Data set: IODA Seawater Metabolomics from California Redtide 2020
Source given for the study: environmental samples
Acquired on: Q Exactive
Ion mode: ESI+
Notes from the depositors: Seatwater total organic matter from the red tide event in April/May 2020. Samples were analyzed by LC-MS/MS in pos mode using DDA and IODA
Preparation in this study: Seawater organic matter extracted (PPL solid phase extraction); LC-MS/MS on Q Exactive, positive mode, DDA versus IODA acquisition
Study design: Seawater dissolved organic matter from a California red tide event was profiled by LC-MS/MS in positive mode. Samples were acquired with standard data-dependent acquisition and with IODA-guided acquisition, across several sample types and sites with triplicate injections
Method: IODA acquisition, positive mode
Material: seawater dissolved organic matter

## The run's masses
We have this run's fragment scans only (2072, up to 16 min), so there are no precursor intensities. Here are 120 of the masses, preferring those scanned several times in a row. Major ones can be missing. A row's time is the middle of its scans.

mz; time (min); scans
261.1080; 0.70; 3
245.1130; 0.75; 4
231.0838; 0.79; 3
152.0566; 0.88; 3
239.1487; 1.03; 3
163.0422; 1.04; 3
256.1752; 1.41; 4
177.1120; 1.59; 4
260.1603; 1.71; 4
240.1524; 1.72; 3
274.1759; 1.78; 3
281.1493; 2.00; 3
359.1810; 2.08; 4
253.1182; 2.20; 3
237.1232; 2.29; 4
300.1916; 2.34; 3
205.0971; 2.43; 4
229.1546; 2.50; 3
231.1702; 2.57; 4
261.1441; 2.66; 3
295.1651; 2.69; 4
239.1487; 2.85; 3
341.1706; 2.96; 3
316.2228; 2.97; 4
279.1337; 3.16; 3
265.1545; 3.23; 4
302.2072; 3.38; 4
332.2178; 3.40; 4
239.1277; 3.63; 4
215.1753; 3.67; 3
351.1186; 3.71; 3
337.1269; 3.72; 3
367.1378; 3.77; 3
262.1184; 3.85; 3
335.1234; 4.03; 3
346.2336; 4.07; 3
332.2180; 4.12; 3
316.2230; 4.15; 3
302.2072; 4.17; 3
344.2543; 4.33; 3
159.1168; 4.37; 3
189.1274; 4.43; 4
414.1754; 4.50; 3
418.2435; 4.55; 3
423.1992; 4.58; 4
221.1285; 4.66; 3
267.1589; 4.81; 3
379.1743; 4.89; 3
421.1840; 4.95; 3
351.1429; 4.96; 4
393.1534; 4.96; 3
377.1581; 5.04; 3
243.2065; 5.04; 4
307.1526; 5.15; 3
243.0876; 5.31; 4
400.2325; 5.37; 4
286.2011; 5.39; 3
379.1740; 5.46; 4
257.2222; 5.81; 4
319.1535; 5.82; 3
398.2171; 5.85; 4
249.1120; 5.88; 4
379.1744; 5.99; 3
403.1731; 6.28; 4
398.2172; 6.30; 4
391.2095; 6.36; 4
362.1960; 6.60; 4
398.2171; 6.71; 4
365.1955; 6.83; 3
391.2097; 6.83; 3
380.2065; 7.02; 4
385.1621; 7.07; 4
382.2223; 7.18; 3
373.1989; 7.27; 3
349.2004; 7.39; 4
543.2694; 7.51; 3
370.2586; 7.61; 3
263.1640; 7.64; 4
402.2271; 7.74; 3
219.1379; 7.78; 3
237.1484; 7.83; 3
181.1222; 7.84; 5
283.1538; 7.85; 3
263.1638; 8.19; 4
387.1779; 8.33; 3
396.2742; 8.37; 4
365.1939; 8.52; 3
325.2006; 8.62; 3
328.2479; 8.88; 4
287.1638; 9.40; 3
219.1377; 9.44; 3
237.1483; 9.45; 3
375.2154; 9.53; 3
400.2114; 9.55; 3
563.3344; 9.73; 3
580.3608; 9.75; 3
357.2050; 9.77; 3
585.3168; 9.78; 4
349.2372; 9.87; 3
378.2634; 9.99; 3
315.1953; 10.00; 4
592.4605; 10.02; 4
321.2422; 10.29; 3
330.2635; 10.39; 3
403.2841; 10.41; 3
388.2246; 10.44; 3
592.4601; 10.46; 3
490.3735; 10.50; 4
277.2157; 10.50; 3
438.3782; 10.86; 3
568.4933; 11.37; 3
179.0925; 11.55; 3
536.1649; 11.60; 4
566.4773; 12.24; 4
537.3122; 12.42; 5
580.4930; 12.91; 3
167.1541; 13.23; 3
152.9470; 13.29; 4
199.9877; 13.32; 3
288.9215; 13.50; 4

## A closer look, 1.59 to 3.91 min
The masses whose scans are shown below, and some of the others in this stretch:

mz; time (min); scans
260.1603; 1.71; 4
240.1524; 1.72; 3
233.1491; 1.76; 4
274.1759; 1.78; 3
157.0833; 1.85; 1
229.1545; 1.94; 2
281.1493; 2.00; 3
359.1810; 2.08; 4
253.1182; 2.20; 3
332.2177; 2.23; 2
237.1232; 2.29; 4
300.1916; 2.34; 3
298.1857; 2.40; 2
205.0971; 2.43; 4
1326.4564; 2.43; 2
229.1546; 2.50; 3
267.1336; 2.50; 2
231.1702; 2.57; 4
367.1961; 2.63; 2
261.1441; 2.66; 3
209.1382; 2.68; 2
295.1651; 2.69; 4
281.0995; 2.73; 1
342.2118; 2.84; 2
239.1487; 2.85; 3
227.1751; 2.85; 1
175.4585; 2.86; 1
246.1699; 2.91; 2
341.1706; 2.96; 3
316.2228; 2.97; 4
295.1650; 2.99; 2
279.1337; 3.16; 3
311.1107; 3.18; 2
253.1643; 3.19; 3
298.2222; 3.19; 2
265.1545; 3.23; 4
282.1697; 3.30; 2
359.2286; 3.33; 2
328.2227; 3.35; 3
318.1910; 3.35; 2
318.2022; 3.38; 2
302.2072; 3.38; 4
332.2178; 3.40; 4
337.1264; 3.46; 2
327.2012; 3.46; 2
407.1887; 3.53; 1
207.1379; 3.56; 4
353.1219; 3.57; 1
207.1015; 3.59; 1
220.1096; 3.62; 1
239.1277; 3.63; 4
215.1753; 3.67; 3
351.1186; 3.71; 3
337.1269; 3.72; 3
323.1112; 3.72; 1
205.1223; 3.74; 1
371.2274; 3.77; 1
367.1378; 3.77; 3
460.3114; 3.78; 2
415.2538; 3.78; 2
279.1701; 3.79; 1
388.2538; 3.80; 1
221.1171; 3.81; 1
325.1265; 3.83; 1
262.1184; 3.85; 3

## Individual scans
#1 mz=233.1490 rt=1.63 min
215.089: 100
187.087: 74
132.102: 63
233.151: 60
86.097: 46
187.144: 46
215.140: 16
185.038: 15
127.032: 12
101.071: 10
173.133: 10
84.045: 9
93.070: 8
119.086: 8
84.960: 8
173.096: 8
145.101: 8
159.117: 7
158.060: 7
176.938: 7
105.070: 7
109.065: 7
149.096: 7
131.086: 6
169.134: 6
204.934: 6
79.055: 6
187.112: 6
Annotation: Mass differences fit H2O to 215.140, CH2O2 to 187.144. Likely formula C10H20N2O4 ([M+H]+, ion C10H21N2O4+).

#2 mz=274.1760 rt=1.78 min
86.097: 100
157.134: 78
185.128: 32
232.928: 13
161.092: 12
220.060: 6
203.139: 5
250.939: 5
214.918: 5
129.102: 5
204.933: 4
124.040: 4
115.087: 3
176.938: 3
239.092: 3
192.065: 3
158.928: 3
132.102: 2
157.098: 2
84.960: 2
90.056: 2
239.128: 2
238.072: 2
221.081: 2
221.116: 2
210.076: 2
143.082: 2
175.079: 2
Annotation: Likely formula C12H23N3O4 ([M+H]+, ion C12H24N3O4+). (p = 0.98). Class: Polypeptides.
Ranked candidates for C12H23N3O4 [M+H]+:
- Leu-Ala-Ala, CC(C)CC(N)C(=O)NC(C)C(=O)NC(C)C(=O)O, p=0.27
- Ile-Ala-Ala, CCC(C)C(N)C(=O)NC(C)C(=O)NC(C)C(=O)O, p=0.11
- Ala-Ile-Ala, CCC(C)C(NC(=O)C(C)N)C(=O)NC(C)C(=O)O, p=0.06
- Ala-Leu-Ala, CC(C)CC(NC(=O)C(C)N)C(=O)NC(C)C(=O)O, p=0.04
- other, p=0.52

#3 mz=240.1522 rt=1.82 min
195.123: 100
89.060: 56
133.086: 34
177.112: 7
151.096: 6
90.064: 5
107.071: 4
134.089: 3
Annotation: Likely pentaethylene glycol, OCCOCCOCCOCCOCCO (C10H22O6, [M+H]+). (p = 0.82) Class: Organooxygen compounds. What was isolated is the M+1 isotope of that ion.

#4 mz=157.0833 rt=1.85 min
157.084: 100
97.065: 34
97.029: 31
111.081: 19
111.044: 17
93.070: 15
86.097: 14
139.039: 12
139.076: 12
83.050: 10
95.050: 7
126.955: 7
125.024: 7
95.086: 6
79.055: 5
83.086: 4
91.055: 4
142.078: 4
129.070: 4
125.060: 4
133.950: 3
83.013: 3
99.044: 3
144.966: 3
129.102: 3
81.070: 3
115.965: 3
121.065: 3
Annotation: Fragments with one fitting formula: 111.044 C6H7O2+, 99.044 C5H7O2+, 97.029 C5H5O2+, 83.050 C5H7O+.

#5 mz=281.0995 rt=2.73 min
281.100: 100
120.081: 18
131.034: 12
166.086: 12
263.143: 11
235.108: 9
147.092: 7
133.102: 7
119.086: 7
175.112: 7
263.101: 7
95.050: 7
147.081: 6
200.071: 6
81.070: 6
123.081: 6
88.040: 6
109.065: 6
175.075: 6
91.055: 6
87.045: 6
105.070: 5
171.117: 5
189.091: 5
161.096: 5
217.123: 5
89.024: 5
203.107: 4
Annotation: Fragments with one fitting formula: 147.092 C9H11N2+, 131.034 C5H7O4+, 120.081 C8H10N+, 119.086 C9H11+, 95.050 C6H7O+. Possible markers: 120.081 (phenylalanine immonium).

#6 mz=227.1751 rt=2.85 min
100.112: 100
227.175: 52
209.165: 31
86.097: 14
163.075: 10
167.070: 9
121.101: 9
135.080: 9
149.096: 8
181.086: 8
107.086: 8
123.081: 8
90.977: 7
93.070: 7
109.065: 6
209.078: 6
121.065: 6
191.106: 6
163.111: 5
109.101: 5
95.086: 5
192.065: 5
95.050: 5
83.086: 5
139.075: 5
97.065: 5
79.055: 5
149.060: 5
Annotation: Mass differences fit H2O to 209.165. Ion formula C12H23N2O2+; adduct and structure open. This scan alone may not settle the call. (p = 0.90)

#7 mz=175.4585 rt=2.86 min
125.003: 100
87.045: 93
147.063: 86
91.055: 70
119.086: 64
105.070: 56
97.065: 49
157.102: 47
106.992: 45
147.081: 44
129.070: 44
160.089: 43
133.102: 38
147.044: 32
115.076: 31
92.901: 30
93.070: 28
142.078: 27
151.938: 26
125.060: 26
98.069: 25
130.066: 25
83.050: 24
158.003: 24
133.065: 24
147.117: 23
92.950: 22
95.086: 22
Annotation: No confident match or formula.

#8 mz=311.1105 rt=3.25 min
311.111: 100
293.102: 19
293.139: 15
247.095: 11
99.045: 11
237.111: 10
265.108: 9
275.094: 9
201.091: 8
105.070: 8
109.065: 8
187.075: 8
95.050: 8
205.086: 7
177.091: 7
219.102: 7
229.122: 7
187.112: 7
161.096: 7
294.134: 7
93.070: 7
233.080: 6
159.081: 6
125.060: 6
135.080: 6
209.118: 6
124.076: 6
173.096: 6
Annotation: Mass differences fit CH2O2 + H2O to 247.095, C2H2O3 to 237.111. Fragments with one fitting formula: 109.065 C7H9O+, 105.070 C8H9+, 99.045 C5H7O2+, 95.050 C6H7O+, 93.070 C7H9+.

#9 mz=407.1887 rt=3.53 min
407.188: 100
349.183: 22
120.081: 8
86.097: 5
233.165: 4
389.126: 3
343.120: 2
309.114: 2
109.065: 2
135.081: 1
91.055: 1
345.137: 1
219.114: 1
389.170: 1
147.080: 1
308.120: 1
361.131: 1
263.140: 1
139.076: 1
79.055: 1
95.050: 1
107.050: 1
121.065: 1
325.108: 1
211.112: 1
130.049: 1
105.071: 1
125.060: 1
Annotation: Fragments with one fitting formula: 120.081 C8H10N+, 109.065 C7H9O+, 107.050 C7H7O+, 91.055 C7H7+, 86.097 C5H12N+. Possible markers: 120.081 (phenylalanine immonium), 86.097 (leucine or isoleucine immonium).

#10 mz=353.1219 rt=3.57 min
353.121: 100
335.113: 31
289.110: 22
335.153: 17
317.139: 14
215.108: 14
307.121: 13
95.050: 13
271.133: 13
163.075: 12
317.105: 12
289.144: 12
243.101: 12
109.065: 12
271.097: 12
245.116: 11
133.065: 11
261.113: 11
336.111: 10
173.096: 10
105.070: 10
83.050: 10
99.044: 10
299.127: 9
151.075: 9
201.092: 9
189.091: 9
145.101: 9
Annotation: Mass differences fit H2O to 335.113. Fragments with one fitting formula: 109.065 C7H9O+, 105.070 C8H9+, 99.044 C5H7O2+, 95.050 C6H7O+, 83.050 C5H7O+.

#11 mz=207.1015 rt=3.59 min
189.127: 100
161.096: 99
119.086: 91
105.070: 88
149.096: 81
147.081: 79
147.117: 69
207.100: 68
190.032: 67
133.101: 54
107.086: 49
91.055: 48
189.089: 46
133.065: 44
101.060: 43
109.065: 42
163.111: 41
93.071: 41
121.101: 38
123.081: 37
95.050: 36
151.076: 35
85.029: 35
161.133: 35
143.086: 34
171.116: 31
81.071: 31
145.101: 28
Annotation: Mass differences fit CO2 to 163.111, CH2O2 to 161.096, C2H4O2 to 147.081, CH2O2 + H2O to 143.086. Fragments with one fitting formula: 149.096 C10H13O+, 147.117 C11H15+, 119.086 C9H11+, 107.086 C8H11+, 105.070 C8H9+.

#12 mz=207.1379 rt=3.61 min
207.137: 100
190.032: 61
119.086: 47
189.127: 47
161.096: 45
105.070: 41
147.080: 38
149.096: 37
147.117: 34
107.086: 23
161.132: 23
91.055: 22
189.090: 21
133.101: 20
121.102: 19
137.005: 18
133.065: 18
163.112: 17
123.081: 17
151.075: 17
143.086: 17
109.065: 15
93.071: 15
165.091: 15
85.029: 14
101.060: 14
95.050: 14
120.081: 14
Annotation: Mass differences fit CH2O2 to 161.132, C2H6O to 161.096, C4H8 to 151.075, C2H4O2 to 147.117. Fragments with one fitting formula: 149.096 C10H13O+, 147.117 C11H15+, 119.086 C9H11+, 107.086 C8H11+, 105.070 C8H9+.

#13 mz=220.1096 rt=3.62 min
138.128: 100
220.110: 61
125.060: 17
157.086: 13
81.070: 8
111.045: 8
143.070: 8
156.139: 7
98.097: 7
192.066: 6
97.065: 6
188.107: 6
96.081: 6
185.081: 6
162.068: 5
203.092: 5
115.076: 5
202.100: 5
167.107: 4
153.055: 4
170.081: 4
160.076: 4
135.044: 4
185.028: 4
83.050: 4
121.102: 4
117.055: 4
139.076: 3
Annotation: Likely formula C9H18NO3P ([M+H]+, ion C9H19NO3P+). (p = 0.78)

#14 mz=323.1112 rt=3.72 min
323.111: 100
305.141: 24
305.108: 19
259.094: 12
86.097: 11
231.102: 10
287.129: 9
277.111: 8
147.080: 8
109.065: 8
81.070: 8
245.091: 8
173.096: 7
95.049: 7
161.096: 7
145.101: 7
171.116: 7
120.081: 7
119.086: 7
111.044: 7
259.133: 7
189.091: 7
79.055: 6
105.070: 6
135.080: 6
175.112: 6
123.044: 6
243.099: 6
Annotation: Mass differences fit C6H8O6 to 147.080. Fragments with one fitting formula: 120.081 C8H10N+, 109.065 C7H9O+, 95.049 C6H7O+, 86.097 C5H12N+, 81.070 C6H9+. Possible markers: 120.081 (phenylalanine immonium), 86.097 (leucine or isoleucine immonium).

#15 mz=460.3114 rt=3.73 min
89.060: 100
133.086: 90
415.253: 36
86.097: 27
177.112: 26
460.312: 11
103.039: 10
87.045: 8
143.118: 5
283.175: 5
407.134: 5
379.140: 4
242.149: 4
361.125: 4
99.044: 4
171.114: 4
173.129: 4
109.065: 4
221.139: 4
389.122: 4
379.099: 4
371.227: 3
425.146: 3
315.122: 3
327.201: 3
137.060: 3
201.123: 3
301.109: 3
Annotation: Best ion formula, uncertain: C20H46NO10+. (p = 0.88)

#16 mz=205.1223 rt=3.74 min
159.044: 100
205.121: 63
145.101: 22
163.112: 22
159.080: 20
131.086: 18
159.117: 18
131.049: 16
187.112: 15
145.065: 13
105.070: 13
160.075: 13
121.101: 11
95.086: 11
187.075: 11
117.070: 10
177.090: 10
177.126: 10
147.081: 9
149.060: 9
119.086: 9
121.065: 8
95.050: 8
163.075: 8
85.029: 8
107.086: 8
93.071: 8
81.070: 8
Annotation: Mass differences fit H2O to 187.112, C2H2O to 163.112, CH2O2 to 159.117, C2H6O to 159.080. Fragments with one fitting formula: 163.112 C11H15O+, 159.117 C12H15+, 117.070 C9H9+, 105.070 C8H9+, 95.086 C7H11+.

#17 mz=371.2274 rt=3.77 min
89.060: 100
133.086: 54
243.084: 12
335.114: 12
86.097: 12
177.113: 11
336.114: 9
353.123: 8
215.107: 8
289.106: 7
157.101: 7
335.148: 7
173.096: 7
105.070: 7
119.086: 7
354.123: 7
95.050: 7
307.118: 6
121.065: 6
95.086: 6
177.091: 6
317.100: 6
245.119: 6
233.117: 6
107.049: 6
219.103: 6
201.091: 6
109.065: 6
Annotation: Fragments with one fitting formula: 157.101 C12H13+, 119.086 C9H11+, 105.070 C8H9+, 89.060 C4H9O2+, 86.097 C5H12N+. Possible markers: 89.060 (polyethylene glycol unit).

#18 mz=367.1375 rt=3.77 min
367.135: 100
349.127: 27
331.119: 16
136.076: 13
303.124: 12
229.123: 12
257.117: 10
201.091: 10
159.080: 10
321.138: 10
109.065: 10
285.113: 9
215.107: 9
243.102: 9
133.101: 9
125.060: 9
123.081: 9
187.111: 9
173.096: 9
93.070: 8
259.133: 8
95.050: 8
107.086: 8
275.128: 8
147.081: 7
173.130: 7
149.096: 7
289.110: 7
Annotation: Mass differences fit H2O to 349.127. Fragments with one fitting formula: 136.076 C8H10NO+, 125.060 C7H9O2+, 109.065 C7H9O+, 95.050 C6H7O+, 93.070 C7H9+. Possible markers: 136.076 (tyrosine immonium).

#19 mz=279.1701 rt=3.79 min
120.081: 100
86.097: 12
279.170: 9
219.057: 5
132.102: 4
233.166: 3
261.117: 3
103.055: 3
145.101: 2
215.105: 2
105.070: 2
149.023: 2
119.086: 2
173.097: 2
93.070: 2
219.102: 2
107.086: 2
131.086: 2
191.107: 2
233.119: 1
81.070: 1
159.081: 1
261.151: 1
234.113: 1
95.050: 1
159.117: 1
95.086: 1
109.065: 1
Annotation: [M+H]+ of C15H22N2O3; a weak lead is H-Phe-Leu-OH, CC(C)CC(NC(=O)C(N)Cc1ccccc1)C(=O)O or something close to it. (p = 0.52) Class: Carboxylic acids and derivatives.

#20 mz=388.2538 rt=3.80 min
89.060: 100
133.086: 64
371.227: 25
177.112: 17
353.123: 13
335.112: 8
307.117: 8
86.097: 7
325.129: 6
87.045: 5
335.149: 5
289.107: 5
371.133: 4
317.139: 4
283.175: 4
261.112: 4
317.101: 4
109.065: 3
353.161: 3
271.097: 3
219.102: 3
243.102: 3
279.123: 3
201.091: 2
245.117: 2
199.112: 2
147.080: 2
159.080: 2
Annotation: Mass differences fit NH3 to 371.227. Likely Octaethylene glycol, OCCOCCOCCOCCOCCOCCOCCOCCO (C16H34O9, [M+NH4]+). (p = 0.87). Class: Organooxygen compounds.
Ranked candidates for C16H34O9 [M+NH4]+:
- Octaethylene glycol, OCCOCCOCCOCCOCCOCCOCCOCCO, p=0.87
- other, p=0.13

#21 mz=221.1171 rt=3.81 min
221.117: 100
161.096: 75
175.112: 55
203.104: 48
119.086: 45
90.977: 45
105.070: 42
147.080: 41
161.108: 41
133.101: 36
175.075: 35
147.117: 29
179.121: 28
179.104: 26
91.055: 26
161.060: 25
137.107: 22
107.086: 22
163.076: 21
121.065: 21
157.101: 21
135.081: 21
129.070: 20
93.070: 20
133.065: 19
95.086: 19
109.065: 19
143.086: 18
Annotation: Ion formula C13H17O3+; adduct and structure open. (p = 1.00)

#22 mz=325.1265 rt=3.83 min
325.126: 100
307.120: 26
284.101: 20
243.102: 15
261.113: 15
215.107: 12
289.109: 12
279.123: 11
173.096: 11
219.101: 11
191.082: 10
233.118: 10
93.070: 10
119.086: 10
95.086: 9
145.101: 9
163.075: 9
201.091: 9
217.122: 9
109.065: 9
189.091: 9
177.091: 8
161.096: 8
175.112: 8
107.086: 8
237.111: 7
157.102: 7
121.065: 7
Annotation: Mass differences fit C6H10O5 to 163.075. Likely formula C14H22O7 ([M+Na]+, ion C14H22NaO7+). This scan alone may not settle the call. (p = 0.75)

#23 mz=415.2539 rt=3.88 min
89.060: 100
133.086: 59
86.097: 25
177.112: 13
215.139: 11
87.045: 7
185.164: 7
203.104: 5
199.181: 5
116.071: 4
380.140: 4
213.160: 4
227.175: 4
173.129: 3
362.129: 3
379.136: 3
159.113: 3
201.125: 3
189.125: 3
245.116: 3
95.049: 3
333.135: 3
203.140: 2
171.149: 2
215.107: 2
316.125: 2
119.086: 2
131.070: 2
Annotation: Fragments with one fitting formula: 89.060 C4H9O2+, 87.045 C4H7O2+, 86.097 C5H12N+. Possible markers: 89.060 (polyethylene glycol unit), 86.097 (leucine or isoleucine immonium).

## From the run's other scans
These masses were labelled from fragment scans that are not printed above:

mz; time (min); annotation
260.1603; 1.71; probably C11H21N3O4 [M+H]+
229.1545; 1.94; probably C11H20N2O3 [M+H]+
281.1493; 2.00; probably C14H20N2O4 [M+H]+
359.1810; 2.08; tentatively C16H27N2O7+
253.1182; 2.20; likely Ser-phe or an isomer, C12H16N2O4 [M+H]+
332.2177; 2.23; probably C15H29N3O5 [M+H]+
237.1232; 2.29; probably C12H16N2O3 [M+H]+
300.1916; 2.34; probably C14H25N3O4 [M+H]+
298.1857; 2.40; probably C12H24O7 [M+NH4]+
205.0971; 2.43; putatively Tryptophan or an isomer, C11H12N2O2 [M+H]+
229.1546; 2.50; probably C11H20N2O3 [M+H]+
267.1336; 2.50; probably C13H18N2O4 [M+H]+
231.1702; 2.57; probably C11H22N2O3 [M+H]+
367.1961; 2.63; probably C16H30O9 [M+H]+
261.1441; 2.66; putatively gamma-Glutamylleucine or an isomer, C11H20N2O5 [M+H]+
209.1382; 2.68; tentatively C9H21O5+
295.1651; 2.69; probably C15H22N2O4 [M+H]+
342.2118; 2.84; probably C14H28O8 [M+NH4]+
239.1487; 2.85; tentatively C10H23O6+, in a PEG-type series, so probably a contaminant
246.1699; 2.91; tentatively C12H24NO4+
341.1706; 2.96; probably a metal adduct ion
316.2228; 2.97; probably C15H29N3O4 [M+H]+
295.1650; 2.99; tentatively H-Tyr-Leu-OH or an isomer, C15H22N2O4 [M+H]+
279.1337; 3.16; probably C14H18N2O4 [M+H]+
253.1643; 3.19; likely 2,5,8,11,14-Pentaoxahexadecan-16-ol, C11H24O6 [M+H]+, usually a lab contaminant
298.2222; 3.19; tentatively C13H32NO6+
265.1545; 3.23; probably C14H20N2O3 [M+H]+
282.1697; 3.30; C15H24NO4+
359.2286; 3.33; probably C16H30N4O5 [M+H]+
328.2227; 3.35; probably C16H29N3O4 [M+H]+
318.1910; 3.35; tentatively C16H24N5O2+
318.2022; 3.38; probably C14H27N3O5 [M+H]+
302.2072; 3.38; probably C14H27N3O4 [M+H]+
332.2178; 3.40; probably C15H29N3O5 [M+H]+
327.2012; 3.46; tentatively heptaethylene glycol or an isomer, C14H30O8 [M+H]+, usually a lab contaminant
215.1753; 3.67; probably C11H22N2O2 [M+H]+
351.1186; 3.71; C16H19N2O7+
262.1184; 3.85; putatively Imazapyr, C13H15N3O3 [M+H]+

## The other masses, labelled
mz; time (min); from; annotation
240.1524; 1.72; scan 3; perhaps an isotope peak of C10H23O6+
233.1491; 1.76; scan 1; probably C10H20N2O4 [M+H]+
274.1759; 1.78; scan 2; probably C12H23N3O4 [M+H]+
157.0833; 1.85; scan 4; unknown
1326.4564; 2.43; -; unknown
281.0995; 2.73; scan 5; unknown
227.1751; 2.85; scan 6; probably C12H23N2O2+
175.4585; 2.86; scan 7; unknown
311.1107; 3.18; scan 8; unknown
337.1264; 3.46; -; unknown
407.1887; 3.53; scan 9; unknown
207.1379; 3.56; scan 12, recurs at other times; unknown (perhaps background, or a peak's tail)
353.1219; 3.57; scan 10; unknown
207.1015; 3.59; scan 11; unknown
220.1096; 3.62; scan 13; probably C9H18NO3P [M+H]+
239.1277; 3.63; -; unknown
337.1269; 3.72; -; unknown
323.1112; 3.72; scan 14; unknown
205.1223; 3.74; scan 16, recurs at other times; unknown (perhaps background, or a peak's tail)
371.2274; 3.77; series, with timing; probably [M+H]+ of the molecule that gives 388.2538 (likely Octaethylene glycol), usually a lab contaminant
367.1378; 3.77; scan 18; unknown
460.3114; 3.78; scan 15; tentatively C20H46NO10+, in a PEG-type series, so probably a contaminant
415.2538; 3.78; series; likely a PEG-type polymer or detergent, one of a series 44.026 Da apart in neutral mass
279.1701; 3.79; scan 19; tentatively H-Phe-Leu-OH or an isomer, C15H22N2O3 [M+H]+
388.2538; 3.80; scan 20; likely Octaethylene glycol, C16H34O9 [M+NH4]+, usually a lab contaminant
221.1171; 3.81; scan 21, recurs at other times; C13H17O3+ (perhaps background, or a peak's tail)
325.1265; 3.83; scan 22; probably C14H22O7 [M+Na]+

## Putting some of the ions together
- At 3.80 min, 2 masses probably come from one molecule, likely Octaethylene glycol (C16H34O9), usually a lab contaminant: 388.2538 [M+NH4]+ and 371.2274 [M+H]+.